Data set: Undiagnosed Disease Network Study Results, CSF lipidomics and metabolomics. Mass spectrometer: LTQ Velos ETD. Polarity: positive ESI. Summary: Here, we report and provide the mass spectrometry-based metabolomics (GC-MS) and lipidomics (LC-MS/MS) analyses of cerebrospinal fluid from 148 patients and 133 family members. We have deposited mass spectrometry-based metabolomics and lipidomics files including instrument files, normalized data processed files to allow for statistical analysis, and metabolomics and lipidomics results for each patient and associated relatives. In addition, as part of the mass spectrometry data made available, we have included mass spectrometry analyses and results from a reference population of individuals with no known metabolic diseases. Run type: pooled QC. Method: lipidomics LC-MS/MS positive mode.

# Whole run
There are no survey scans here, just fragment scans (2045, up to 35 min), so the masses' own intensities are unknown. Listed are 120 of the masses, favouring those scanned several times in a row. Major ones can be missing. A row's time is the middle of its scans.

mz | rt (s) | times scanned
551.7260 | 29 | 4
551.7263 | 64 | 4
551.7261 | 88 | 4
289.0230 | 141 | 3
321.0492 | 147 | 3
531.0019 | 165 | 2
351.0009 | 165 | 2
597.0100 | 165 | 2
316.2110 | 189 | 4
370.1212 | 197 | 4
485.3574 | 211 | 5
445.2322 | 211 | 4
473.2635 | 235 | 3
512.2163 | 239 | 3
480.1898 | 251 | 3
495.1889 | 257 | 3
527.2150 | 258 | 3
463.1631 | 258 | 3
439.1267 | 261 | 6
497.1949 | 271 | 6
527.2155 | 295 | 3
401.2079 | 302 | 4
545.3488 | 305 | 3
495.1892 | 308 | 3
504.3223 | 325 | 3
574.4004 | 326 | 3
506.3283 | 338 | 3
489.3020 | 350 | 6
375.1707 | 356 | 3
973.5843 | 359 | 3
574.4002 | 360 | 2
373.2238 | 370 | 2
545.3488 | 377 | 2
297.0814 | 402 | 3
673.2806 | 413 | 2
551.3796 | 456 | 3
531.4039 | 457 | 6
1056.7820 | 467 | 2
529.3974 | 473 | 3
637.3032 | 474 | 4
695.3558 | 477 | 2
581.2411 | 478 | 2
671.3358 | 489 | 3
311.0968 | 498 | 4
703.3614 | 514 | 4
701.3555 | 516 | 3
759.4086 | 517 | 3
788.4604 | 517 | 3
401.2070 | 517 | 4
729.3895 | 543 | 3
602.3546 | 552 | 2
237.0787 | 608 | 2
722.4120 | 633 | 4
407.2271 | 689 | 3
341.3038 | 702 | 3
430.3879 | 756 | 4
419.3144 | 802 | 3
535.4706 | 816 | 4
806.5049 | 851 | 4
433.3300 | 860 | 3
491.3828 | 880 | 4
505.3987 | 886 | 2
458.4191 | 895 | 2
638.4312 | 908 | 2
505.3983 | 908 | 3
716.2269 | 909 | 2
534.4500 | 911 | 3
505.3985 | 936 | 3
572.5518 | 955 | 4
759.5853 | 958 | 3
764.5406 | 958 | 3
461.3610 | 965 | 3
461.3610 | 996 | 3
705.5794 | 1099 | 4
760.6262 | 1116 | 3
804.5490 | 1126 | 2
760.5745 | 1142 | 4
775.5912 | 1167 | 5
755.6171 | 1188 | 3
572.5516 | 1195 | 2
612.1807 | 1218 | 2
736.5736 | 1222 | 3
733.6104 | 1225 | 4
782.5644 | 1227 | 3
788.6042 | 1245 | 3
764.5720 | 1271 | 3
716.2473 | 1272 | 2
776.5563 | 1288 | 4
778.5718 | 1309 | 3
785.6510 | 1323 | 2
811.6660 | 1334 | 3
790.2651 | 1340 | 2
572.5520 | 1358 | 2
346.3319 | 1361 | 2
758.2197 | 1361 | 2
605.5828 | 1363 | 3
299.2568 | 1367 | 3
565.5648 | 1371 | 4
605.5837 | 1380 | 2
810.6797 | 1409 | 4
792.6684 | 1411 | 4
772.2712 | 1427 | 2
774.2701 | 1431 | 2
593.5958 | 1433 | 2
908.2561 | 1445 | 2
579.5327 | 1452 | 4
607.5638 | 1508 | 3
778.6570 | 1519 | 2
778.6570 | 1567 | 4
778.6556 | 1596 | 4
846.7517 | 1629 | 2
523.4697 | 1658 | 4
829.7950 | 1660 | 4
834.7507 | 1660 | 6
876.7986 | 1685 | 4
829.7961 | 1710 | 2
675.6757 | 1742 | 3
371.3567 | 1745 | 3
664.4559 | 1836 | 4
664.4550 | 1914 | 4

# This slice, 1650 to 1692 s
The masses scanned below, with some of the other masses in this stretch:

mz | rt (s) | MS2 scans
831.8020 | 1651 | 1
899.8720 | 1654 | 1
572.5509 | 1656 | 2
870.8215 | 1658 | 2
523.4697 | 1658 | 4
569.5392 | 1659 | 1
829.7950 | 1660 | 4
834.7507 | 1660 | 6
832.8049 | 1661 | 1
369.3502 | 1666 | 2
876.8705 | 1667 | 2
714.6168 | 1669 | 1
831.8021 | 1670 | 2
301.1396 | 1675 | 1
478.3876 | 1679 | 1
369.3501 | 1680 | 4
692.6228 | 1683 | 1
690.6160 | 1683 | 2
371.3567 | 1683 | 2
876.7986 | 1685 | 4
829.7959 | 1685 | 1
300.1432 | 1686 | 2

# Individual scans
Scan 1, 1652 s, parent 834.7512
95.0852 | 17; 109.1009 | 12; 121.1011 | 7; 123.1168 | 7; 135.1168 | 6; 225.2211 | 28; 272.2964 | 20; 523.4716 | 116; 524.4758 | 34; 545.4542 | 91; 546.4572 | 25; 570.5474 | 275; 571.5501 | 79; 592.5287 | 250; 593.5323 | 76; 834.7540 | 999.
Best ion formula, uncertain: C52H100NO6+. This scan alone may not settle the call.

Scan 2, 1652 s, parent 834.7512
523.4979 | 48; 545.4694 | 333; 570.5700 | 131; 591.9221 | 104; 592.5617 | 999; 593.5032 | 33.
Best ion formula, uncertain: C52H100NO6+. This scan alone may not settle the call.

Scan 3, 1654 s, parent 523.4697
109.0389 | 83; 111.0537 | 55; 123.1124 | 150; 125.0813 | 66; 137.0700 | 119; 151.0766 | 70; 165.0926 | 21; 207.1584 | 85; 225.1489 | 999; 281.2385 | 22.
Best ion formula, uncertain: C33H63O4+.
Fragment ions:
225.1489: C13H21O3+
207.1584: C10H23O4+

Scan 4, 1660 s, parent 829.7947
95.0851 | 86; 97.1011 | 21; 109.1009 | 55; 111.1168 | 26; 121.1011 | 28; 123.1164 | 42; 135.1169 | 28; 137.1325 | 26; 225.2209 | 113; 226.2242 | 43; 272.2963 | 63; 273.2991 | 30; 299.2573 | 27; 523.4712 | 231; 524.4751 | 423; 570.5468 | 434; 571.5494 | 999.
By mass alone: 109.1009 C8H13+, 95.0851 C7H11+.

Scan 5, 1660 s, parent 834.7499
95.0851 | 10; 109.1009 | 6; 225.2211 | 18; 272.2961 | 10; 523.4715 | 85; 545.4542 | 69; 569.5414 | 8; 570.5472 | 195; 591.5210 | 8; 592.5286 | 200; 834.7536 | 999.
Best ion formula, uncertain: C52H100NO6+. This scan alone may not settle the call. Confidence 0.64.
Fragment ions:
834.7536: precursor
592.5286: C37H70NO4+
523.4715: C33H63O4+
225.2211: C15H29O+
95.0851: C7H11+

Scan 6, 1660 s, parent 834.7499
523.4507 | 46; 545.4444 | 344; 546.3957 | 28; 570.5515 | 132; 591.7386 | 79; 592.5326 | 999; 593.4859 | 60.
Best ion formula, uncertain: C52H100NO6+. This scan alone may not settle the call.

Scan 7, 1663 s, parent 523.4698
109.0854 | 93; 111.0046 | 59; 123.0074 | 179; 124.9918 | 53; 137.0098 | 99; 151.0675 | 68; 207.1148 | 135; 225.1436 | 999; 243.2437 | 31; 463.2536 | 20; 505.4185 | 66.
Ion formula C33H63O4+; adduct and structure open. This scan alone may not settle the call.

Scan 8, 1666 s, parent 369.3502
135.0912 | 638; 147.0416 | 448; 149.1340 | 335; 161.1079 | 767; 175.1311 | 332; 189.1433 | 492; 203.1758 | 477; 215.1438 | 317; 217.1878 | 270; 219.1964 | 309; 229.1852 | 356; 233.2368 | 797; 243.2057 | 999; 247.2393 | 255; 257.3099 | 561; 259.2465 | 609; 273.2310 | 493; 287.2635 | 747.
Best ion formula, uncertain: C27H45+. This scan alone may not settle the call. Much of the strong signal is not assigned to this ion.

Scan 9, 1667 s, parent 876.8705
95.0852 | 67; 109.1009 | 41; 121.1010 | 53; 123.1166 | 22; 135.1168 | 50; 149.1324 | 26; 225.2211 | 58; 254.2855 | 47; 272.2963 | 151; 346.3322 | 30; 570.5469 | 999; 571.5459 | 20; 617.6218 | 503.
By mass alone: 135.1168 C10H15+, 121.1010 C9H13+, 95.0852 C7H11+.

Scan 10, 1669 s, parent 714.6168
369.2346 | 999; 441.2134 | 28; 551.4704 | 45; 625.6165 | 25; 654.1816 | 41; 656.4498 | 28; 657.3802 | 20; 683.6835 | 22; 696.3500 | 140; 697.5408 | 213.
Best ion formula, uncertain: C49H80NO2+. This scan alone may not settle the call. Much of the strong signal is not assigned to this ion.

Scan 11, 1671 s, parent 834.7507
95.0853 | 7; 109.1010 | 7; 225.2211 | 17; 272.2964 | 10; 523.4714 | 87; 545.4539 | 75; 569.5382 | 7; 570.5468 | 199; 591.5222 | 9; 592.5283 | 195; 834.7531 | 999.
Best ion formula, uncertain: C52H100NO6+. This scan alone may not settle the call. Confidence 0.74.
Fragment ions:
834.7531: precursor
592.5283: C37H70NO4+
570.5468: C35H72NO4+
523.4714: C33H63O4+
225.2211: C15H29O+

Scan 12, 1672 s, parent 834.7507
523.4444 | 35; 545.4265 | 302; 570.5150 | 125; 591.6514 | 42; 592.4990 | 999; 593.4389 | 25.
Best ion formula, uncertain: C52H100NO6+. This scan alone may not settle the call.

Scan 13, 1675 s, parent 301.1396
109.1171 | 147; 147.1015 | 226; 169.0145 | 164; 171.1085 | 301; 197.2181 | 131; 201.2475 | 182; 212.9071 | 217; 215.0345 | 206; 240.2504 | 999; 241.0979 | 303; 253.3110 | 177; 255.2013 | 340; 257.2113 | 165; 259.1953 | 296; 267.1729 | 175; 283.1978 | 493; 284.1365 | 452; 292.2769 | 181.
Ion formula C16H22NaO4+; adduct and structure open. Another ion of the same compound would help confirm this.

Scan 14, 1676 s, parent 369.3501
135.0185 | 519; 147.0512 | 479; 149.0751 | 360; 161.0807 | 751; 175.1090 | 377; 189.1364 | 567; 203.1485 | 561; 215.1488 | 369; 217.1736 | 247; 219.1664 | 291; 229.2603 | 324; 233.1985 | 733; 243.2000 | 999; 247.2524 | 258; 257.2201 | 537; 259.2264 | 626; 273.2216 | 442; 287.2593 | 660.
Ion formula C27H45+; adduct and structure open. This scan alone may not settle the call. Much of the strong signal is not assigned to this ion.

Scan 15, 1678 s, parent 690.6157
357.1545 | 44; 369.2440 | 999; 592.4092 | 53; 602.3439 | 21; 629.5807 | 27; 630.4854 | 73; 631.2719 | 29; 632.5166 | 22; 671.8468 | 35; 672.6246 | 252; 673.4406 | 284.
Best ion formula, uncertain: C47H80NO2+. This scan alone may not settle the call.

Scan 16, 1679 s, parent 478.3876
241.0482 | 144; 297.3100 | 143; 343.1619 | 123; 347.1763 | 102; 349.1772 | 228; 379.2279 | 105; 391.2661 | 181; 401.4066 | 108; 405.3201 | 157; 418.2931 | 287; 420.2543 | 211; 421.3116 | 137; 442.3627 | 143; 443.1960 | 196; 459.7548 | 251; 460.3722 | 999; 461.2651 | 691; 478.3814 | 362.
Best ion formula, uncertain: C29H52NO4+. Much of the strong signal is not assigned to this ion.

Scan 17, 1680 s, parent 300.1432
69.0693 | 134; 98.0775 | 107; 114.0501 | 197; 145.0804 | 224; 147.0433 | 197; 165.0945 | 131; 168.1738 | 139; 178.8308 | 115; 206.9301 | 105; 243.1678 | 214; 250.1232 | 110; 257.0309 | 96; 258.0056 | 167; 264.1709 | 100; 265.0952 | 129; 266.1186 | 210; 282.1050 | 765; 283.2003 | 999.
By mass alone: 69.0693 C5H9+.

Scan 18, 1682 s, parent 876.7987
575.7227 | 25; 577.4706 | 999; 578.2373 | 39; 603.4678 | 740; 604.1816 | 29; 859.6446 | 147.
Best ion formula, uncertain: C55H106NO6+. Confidence 0.73.
Fragment ions:
577.4706: C35H63NO5+•

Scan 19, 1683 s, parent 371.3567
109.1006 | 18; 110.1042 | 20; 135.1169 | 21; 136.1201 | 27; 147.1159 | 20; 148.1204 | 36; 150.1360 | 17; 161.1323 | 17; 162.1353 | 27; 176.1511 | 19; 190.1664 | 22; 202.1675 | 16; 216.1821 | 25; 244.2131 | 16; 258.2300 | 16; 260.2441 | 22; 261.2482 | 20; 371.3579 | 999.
By mass alone: 161.1323 C12H17+, 135.1169 C10H15+, 109.1006 C8H13+.

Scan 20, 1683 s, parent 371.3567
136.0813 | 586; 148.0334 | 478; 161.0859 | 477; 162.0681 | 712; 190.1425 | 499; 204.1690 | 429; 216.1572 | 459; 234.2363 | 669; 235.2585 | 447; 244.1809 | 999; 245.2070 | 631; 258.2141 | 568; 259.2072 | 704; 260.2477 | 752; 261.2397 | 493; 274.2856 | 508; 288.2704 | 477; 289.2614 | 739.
Best ion formula, uncertain: C27H45+. What was isolated is the M+2 isotope of that ion.

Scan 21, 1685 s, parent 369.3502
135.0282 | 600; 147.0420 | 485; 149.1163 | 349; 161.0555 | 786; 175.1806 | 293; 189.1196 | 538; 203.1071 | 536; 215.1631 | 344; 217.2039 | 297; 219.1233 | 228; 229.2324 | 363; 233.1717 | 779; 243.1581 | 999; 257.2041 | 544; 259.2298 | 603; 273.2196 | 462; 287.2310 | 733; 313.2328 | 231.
Best ion formula, uncertain: C27H45+. This scan alone may not settle the call. Much of the strong signal is not assigned to this ion.

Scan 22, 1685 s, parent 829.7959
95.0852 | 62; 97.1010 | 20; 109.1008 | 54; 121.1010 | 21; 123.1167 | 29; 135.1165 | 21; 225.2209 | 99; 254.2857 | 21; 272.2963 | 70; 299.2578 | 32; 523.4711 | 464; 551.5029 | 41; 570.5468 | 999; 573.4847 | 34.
By mass alone: 109.1008 C8H13+, 95.0852 C7H11+.

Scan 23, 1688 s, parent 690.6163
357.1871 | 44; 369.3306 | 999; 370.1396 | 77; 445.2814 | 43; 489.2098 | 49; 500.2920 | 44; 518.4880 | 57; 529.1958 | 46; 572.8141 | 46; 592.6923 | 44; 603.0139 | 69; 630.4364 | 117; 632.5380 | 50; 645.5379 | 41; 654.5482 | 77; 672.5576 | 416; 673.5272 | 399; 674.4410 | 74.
Best ion formula, uncertain: C47H80NO2+. This scan alone may not settle the call. Much of the strong signal is not assigned to this ion.

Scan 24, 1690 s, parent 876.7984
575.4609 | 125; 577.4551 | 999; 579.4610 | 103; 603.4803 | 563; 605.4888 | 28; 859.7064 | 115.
Best ion formula, uncertain: C55H106NO6+. This scan alone may not settle the call. Much of the strong signal is not assigned to this ion.

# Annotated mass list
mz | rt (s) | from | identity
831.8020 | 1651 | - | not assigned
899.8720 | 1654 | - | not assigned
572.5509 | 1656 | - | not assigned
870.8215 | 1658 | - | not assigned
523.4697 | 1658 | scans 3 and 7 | tentatively C33H63O4+
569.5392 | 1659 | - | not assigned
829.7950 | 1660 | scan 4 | not assigned
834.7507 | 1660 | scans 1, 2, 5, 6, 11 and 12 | tentatively C52H100NO6+
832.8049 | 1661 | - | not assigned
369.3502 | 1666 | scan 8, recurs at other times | tentatively C27H45+ (the spectrum may be mixed) (perhaps background, or a peak's tail)
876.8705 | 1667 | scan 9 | not assigned
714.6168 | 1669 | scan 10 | tentatively C49H80NO2+ (the spectrum may be mixed)
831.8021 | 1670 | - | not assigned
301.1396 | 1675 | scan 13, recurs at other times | probably C16H22NaO4+ (perhaps background, or a peak's tail)
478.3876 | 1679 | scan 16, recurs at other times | tentatively C29H52NO4+ (the spectrum may be mixed) (perhaps background, or a peak's tail)
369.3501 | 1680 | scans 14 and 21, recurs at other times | probably C27H45+ (the spectrum may be mixed) (perhaps background, or a peak's tail)
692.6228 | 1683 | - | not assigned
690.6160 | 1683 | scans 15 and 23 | tentatively C47H80NO2+
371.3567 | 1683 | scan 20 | perhaps an isotope peak of C27H45+
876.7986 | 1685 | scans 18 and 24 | tentatively C55H106NO6+
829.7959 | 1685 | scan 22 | not assigned
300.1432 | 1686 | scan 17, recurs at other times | not assigned (perhaps background, or a peak's tail)